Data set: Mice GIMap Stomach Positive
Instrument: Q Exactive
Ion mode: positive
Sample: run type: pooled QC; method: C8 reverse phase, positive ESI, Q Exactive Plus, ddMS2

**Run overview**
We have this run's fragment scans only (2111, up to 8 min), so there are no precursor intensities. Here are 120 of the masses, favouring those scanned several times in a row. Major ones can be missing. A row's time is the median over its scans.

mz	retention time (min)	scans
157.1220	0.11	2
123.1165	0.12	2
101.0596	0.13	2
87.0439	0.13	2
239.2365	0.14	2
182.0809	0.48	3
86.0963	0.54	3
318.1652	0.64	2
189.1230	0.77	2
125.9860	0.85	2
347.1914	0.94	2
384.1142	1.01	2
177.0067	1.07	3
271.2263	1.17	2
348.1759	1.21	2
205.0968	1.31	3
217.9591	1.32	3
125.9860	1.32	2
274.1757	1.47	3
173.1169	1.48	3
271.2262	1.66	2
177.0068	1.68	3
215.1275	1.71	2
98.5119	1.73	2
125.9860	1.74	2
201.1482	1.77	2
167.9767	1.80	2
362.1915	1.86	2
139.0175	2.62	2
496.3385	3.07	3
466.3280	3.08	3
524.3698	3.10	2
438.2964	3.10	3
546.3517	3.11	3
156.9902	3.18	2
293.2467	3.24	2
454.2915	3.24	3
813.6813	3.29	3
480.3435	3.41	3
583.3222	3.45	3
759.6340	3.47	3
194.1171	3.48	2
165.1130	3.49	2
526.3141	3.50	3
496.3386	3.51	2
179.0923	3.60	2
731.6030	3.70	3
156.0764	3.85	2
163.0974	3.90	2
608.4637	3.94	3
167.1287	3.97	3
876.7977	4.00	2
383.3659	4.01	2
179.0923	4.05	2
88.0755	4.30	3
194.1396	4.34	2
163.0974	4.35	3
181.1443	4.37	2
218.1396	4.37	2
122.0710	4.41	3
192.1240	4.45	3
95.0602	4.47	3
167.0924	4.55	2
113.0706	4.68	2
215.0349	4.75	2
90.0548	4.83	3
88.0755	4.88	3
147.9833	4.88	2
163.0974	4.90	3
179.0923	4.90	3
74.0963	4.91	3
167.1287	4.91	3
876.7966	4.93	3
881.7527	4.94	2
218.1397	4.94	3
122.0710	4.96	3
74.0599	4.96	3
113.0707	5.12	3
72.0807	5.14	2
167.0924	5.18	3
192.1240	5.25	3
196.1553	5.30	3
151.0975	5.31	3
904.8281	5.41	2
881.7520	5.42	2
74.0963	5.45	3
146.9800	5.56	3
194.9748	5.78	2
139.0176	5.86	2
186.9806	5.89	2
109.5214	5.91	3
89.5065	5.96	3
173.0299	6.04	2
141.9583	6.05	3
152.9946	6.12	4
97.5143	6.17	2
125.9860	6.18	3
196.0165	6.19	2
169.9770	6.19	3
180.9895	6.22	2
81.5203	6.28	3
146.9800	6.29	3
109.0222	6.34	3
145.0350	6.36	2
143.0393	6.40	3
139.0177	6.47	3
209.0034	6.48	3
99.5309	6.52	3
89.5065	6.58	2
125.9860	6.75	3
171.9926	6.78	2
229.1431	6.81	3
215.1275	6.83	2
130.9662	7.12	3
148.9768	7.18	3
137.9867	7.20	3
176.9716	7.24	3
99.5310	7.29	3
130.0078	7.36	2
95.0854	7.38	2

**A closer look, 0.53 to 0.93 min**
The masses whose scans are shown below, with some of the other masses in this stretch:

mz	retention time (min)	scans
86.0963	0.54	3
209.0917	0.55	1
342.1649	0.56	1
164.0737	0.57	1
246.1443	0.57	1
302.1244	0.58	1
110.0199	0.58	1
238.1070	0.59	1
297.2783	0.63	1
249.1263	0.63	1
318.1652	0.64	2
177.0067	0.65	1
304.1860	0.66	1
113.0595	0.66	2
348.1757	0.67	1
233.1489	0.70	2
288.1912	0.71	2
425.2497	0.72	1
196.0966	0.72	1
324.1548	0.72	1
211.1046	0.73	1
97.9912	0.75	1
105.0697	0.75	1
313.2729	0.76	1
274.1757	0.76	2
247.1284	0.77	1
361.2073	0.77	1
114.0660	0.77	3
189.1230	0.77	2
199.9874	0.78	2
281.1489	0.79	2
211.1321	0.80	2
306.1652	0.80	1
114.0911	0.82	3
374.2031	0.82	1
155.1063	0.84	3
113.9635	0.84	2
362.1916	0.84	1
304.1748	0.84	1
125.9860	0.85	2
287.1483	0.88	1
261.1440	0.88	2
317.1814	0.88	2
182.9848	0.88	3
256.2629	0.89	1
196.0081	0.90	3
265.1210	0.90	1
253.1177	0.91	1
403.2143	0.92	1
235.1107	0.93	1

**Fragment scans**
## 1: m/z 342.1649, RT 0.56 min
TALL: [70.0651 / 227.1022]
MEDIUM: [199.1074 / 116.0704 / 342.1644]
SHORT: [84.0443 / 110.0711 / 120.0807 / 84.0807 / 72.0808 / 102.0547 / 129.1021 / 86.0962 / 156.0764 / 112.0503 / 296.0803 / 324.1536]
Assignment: [M+H]+ of C15H23N3O6; probably Pro-Glu-Pro, O=C(O)CCC(NC(=O)C1CCCN1)C(=O)N1CCCC1C(=O)O or a near isomer. Estimated probability 0.73.
Peak assignments: 70.0651: C4H8N+; 84.0443: C4H6NO+; 116.0704: C5H10NO2+; 199.1074: C9H15N2O3+; 227.1022: C10H15N2O4+; 342.1644: C15H24N3O6+ (precursor)

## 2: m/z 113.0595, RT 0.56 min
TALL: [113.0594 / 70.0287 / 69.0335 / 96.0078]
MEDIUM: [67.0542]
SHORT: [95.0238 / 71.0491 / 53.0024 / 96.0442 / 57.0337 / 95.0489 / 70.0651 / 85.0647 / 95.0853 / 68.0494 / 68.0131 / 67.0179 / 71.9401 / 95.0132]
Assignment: Likely formula C6H8O2 ([M+H]+, ion C6H9O2+).

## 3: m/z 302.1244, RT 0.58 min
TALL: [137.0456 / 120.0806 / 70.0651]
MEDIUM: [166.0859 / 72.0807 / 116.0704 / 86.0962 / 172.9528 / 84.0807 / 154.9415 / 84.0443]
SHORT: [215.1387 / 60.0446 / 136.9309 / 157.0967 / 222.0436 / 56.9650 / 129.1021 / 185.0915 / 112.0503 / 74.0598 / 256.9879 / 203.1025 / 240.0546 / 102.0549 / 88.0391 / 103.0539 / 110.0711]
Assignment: Ion formula probably C14H16N5O3+. May be an in-source fragment. Estimated probability 0.75.
Peak assignments: 60.0446: C2H6NO+; 70.0651: C4H8N+; 72.0807: C4H10N+; 84.0443: C4H6NO+; 84.0807: C5H10N+; 116.0704: C5H10NO2+; 120.0806: C8H10N+; 137.0456: C5H5N4O+; 166.0859: C9H12NO2+

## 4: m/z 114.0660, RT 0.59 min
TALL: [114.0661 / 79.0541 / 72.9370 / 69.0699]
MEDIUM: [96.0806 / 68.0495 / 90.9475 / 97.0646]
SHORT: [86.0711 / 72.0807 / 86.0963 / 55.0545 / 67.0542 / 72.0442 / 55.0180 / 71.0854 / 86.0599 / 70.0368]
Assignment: Composition C4H8N3O+; not identified further.

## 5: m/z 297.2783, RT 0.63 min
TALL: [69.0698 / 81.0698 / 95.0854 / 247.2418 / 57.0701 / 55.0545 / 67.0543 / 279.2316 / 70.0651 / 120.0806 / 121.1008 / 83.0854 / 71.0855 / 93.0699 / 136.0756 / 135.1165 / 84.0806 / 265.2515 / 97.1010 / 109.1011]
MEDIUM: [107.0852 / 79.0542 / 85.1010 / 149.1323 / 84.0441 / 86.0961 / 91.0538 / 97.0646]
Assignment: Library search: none. Formula: undetermined. Precursor loses CH4O to 265.2515. Fragments with one fitting formula: 109.1011 C8H13+, 97.1010 C7H13+, 97.0646 C6H9O+, 95.0854 C7H11+, 93.0699 C7H9+, 91.0538 C7H7+, 86.0961 C5H12N+, 85.1010 C6H13+, 84.0806 C5H10N+, 84.0441 C4H6NO+, 83.0854 C6H11+, 81.0698 C6H9+, 79.0542 C6H7+, 71.0855 C5H11+, 70.0651 C4H8N+, 69.0698 C5H9+, 67.0543 C5H7+, 57.0701 C4H9+, 55.0545 C4H7+. Commonly read as 91.0538 (benzyl or tropylium), 86.0961 (leucine or isoleucine immonium), 84.0806 (lysine or pipecolate immonium), though other structures fit.

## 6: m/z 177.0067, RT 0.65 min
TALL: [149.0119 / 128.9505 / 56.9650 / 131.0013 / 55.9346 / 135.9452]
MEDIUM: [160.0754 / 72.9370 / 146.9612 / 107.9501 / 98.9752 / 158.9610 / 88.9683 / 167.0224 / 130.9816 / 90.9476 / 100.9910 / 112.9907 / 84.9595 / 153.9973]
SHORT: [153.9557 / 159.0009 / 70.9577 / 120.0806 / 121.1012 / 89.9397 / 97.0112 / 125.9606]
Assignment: Likely inorganic or metal-containing ion. Estimated probability 0.80.

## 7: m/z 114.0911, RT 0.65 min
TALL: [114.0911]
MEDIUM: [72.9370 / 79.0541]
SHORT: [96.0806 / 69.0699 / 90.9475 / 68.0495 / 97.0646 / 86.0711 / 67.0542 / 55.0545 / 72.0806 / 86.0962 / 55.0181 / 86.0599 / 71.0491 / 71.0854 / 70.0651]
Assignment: [M+H]+ of C6H11NO; best candidate, uncertain: Caprolactam, OC1=NCCCCC1. Estimated probability 0.53.
Peak assignments: 55.0181: C3H3O+ loss of C3H9N; 55.0545: C4H7+ loss of C2H5NO; 67.0542: C5H7+ loss of CH5NO; 68.0495: C4H6N+ loss of C2H6O; 69.0699: C5H9+ loss of CH3NO; 71.0491: C4H7O+ loss of C2H5N; 71.0854: C5H11+ loss of HNCO; 72.0806: C4H10N+ loss of C2H2O; 79.0541: C6H7+ loss of H2O + NH3; 86.0599: C4H8NO+ loss of C2H4; 86.0962: C5H12N+ loss of CO; 96.0806: C6H10N+ loss of H2O; 97.0646: C6H9O+ loss of NH3; 114.0911: C6H12NO+ (precursor)
Candidates, with the chance of each: 0.53 Caprolactam, OC1=NCCCCC1 as [M+H]+; 0.04 Aminocaproic acid, NCCCCCC(=O)O as [M+H-H2O]+; 0.43 other

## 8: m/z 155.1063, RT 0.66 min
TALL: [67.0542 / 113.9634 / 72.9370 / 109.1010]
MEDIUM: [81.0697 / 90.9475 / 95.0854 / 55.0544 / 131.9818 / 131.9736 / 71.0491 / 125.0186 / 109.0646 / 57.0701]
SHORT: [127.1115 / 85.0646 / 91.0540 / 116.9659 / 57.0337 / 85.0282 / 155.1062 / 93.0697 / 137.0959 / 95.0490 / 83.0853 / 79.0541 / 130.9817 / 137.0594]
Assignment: Likely formula C9H14O2 ([M+H]+, ion C9H15O2+). Much of the strong signal is not assigned to this ion.

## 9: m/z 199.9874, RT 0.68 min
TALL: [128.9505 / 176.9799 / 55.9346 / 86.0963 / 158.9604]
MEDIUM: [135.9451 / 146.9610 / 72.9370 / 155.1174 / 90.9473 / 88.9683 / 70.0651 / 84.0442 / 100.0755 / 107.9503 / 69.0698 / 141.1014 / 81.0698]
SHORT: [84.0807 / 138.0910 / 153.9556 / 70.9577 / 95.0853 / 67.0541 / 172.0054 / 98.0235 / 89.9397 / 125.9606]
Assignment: Likely inorganic or metal-containing ion. Estimated probability 0.80.

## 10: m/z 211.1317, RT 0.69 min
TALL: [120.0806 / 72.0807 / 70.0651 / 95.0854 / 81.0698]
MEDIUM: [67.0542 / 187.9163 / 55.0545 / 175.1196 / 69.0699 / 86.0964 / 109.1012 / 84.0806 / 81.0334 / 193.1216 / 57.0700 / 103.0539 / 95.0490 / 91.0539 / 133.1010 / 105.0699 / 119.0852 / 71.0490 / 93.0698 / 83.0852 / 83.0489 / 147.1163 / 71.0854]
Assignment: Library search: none. Formula: undetermined. Precursor loses H2O to 193.1216, CH2O2 + H2O to 147.1163. Fragments with one fitting formula: 147.1163 C11H15+, 133.1010 C10H13+, 119.0852 C9H11+, 109.1012 C8H13+, 105.0699 C8H9+, 95.0854 C7H11+, 95.0490 C6H7O+, 93.0698 C7H9+, 91.0539 C7H7+, 86.0964 C5H12N+, 83.0852 C6H11+, 83.0489 C5H7O+, 81.0698 C6H9+, 81.0334 C5H5O+, 72.0807 C4H10N+, 71.0854 C5H11+, 71.0490 C4H7O+, 69.0699 C5H9+, 67.0542 C5H7+, 57.0700 C4H9+, 55.0545 C4H7+. Commonly read as 86.0964 (leucine or isoleucine immonium), though other structures fit.

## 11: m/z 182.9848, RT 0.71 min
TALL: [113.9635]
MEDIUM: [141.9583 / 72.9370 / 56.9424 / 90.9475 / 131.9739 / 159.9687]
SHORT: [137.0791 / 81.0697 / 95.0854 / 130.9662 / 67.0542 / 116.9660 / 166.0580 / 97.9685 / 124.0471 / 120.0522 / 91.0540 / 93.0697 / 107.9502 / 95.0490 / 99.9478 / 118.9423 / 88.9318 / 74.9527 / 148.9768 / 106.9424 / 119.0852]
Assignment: Likely inorganic or metal-containing ion. Estimated probability 0.80.

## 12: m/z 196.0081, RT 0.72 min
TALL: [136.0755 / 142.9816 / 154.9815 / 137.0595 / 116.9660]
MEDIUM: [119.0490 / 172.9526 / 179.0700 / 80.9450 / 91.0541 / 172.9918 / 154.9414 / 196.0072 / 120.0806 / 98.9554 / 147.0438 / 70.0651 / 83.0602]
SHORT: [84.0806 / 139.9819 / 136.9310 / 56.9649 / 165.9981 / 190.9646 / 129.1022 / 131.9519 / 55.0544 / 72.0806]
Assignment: Likely metal adduct ion. Estimated probability 0.66.

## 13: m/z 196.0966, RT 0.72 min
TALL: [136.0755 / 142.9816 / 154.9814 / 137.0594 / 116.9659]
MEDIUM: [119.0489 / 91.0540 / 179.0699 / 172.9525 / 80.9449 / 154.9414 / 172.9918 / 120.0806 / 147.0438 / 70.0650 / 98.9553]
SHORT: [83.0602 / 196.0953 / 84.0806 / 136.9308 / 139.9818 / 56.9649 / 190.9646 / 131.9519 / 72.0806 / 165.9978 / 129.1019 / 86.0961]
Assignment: [M+H]+ of C10H13NO3; best candidate, uncertain: Tyrosine methyl ester, COC(=O)C(N)Cc1ccc(O)cc1. Estimated probability 0.56.
Peak assignments: 70.0650: C4H8N+; 84.0806: C5H10N+; 91.0540: C7H7+; 119.0489: C8H7O+ loss of C2H7NO2; 120.0806: C8H10N+ loss of C2H4O3; 136.0755: C8H10NO+ loss of C2H4O2; 137.0594: C8H9O2+ loss of C2H5NO; 147.0438: C9H7O2+; 179.0699: C10H11O3+ loss of NH3; 196.0953: C10H14NO3+ (precursor)
Candidates for C10H13NO3 [M+H]+, with the chance of each: 0.56 Tyrosine methyl ester, COC(=O)C(N)Cc1ccc(O)cc1; 0.44 other

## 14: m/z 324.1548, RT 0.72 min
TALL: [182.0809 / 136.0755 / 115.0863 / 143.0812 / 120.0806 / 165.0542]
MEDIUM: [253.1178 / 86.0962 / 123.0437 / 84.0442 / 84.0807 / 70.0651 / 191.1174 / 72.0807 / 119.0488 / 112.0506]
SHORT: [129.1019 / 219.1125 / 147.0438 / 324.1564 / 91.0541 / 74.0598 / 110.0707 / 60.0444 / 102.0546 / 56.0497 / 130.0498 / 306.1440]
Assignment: Tentatively Ala-Ala-Tyr, CC(N)C(=O)NC(C)C(=O)NC(Cc1ccc(O)cc1)C(=O)O or a related isomer (C15H21N3O5, [M+H]+). Estimated probability 0.63.
Peak assignments: 60.0444: C2H6NO+; 70.0651: C4H8N+; 72.0807: C4H10N+; 74.0598: C3H8NO+; 84.0442: C4H6NO+; 84.0807: C5H10N+; 86.0962: C5H12N+; 91.0541: C7H7+; 110.0707: C5H8N3+; 112.0506: C4H6N3O+; 115.0863: C5H11N2O+; 119.0488: C8H7O+; 120.0806: C8H10N+; 123.0437: C7H7O2+; 129.1019: C6H13N2O+; 136.0755: C8H10NO+; 143.0812: C6H11N2O2+; 147.0438: C9H7O2+; 165.0542: C9H9O3+; 182.0809: C9H12NO3+; 191.1174: C11H15N2O+; 219.1125: C12H15N2O2+; 253.1178: C12H17N2O4+ loss of C3H5NO; 324.1564: C15H22N3O5+ (precursor)

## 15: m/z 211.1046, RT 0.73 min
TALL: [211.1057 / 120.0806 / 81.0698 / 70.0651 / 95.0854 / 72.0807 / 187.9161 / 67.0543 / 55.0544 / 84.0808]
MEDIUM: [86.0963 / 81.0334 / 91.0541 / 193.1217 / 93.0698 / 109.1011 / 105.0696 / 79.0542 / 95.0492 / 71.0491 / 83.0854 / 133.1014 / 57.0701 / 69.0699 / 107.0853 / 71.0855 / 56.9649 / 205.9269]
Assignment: Likely formula C8H16N2O3 ([M+Na]+, ion C8H16N2NaO3+). This ion alone may not settle the call. Estimated probability 0.83.
Peak assignments: 55.0544: C4H7+; 57.0701: C4H9+; 67.0543: C5H7+; 69.0699: C5H9+; 70.0651: C4H8N+; 71.0491: C4H7O+; 71.0855: C5H11+; 72.0807: C4H10N+; 79.0542: C6H7+; 81.0334: C5H5O+; 81.0698: C6H9+; 83.0854: C6H11+; 84.0808: C5H10N+; 86.0963: C5H12N+; 91.0541: C7H7+; 93.0698: C7H9+; 95.0492: C6H7O+; 95.0854: C7H11+; 105.0696: C8H9+; 107.0853: C8H11+; 109.1011: C8H13+; 120.0806: C8H10N+; 211.1057: C8H16N2NaO3+ (precursor)

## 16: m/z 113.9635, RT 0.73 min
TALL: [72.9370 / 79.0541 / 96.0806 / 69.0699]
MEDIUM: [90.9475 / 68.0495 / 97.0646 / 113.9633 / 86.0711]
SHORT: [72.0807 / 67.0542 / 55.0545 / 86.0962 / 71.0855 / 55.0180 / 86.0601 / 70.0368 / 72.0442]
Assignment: Reads as iron adduct ion (FeC2H4NO+). Estimated probability 0.97.

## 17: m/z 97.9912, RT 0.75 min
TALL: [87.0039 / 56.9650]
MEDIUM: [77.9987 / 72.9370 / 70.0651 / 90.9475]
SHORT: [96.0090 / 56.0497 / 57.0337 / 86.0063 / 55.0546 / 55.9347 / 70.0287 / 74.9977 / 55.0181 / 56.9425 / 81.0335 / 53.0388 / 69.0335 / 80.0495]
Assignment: Reads as magnesium adduct ion (MgC2H4NS+). Estimated probability 0.91.

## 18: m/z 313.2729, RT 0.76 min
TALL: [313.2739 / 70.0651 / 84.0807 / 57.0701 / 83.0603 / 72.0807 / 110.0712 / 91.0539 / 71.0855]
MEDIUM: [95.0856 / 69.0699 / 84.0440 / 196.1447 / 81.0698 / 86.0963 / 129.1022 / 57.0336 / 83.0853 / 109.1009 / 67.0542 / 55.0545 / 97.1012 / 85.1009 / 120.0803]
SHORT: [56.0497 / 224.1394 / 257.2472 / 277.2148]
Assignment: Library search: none. Formula: undetermined. Fragments with one fitting formula: 110.0712 C5H8N3+, 109.1009 C8H13+, 97.1012 C7H13+, 95.0856 C7H11+, 91.0539 C7H7+, 86.0963 C5H12N+, 85.1009 C6H13+, 84.0807 C5H10N+, 84.0440 C4H6NO+, 83.0853 C6H11+, 83.0603 C4H7N2+, 81.0698 C6H9+, 72.0807 C4H10N+, 71.0855 C5H11+, 70.0651 C4H8N+, 69.0699 C5H9+, 67.0542 C5H7+, 57.0701 C4H9+, 57.0336 C3H5O+, 56.0497 C3H6N+, 55.0545 C4H7+. Commonly read as 110.0712 (histidine immonium), 91.0539 (benzyl or tropylium), 86.0963 (leucine or isoleucine immonium), though other structures fit.

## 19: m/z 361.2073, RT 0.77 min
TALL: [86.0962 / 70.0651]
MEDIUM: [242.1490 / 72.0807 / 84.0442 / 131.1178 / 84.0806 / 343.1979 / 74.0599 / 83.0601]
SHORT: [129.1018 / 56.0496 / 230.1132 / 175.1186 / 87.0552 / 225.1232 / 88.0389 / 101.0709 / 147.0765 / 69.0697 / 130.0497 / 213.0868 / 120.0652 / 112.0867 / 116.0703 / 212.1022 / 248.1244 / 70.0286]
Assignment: Tentatively Ile-Gln-Thr, CCC(C)C(N)C(=O)NC(CCC(N)=O)C(=O)NC(C(=O)O)C(C)O or a related isomer (C15H28N4O6, [M+H]+). Estimated probability 0.51.
Peak assignments: 56.0496: C3H6N+; 69.0697: C5H9+; 70.0651: C4H8N+; 72.0807: C4H10N+; 74.0599: C3H8NO+; 83.0601: C4H7N2+; 84.0442: C4H6NO+; 84.0806: C5H10N+; 86.0962: C5H12N+; 87.0552: C3H7N2O+; 88.0389: C3H6NO2+; 101.0709: C4H9N2O+; 112.0867: C5H10N3+; 116.0703: C5H10NO2+; 120.0652: C4H10NO3+; 129.1018: C6H13N2O+; 130.0497: C5H8NO3+; 131.1178: C6H15N2O+; 147.0765: C5H11N2O3+; 175.1186: C6H15N4O2+; 212.1022: C9H14N3O3+; 213.0868: C9H13N2O4+; 225.1232: C11H17N2O3+; 230.1132: C9H16N3O4+; 242.1490: C11H20N3O3+; 343.1979: C15H27N4O5+ loss of H2O
Candidates for C15H28N4O6 [M+H]+, with the chance of each: 0.25 Ile-Gln-Thr, CCC(C)C(N)C(=O)NC(CCC(N)=O)C(=O)NC(C(=O)O)C(C)O; 0.07 Leu-Gln-Thr, CC(C)CC(N)C(=O)NC(CCC(N)=O)C(=O)NC(C(=O)O)C(C)O; 0.68 other

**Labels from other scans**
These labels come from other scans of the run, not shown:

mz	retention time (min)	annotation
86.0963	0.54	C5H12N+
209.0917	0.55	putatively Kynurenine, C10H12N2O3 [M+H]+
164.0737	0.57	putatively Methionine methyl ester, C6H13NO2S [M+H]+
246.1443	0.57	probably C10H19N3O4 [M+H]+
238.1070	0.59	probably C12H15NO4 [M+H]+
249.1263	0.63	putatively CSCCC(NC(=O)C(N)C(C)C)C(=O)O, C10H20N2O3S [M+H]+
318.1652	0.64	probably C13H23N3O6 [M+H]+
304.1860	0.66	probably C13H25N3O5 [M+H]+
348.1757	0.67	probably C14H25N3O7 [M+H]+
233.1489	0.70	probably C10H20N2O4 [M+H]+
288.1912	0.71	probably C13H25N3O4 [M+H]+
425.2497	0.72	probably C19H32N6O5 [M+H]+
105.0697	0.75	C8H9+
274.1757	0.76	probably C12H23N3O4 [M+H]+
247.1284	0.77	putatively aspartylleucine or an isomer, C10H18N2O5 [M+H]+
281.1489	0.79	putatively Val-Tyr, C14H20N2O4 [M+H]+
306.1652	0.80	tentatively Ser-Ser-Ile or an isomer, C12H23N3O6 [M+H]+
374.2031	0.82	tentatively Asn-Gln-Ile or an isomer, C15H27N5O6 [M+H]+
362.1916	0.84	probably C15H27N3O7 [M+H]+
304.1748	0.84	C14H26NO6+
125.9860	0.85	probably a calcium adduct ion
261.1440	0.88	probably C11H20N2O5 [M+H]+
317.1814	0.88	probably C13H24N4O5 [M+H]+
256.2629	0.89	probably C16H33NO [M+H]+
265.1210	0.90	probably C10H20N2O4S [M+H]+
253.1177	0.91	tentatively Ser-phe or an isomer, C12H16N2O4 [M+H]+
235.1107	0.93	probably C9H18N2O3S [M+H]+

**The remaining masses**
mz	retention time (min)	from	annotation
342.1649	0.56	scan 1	likely Pro-Glu-Pro or an isomer, C15H23N3O6 [M+H]+
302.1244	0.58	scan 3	tentatively C14H16N5O3+
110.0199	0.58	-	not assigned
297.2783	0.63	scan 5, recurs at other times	not assigned (perhaps background, or a peak's tail)
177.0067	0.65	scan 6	probably an inorganic or metal-containing ion
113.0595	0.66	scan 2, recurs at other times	probably C6H8O2 [M+H]+ (perhaps background, or a peak's tail)
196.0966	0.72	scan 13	tentatively Tyrosine methyl ester, C10H13NO3 [M+H]+
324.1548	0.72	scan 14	tentatively Ala-Ala-Tyr or an isomer, C15H21N3O5 [M+H]+
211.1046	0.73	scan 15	probably C8H16N2O3 [M+Na]+
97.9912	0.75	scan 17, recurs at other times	probably a magnesium adduct ion (perhaps background, or a peak's tail)
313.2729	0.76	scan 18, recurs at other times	not assigned (perhaps background, or a peak's tail)
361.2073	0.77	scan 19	tentatively Ile-Gln-Thr or an isomer, C15H28N4O6 [M+H]+
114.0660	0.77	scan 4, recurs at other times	probably C4H8N3O+ (perhaps background, or a peak's tail)
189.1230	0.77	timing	probably [M+H]+ of the molecule that gives 211.1046 (C8H16N2O3)
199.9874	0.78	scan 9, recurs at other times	probably an inorganic or metal-containing ion (perhaps background, or a peak's tail)
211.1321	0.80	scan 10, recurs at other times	not assigned (perhaps background, or a peak's tail)
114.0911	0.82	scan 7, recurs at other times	tentatively Caprolactam, C6H11NO [M+H]+, usually a lab contaminant (perhaps background, or a peak's tail)
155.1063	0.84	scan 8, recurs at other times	probably C9H14O2 [M+H]+ (the spectrum may be mixed) (perhaps background, or a peak's tail)
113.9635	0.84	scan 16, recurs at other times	probably an iron adduct ion (perhaps background, or a peak's tail)
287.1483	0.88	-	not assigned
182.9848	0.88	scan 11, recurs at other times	probably an inorganic or metal-containing ion (perhaps background, or a peak's tail)
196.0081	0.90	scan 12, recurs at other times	probably a metal adduct ion (perhaps background, or a peak's tail)
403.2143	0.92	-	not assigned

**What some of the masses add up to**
- At 0.73 min, 2 masses probably come from one molecule, C8H16N2O3: 211.1046 [M+Na]+ and 189.1230 [M+H]+.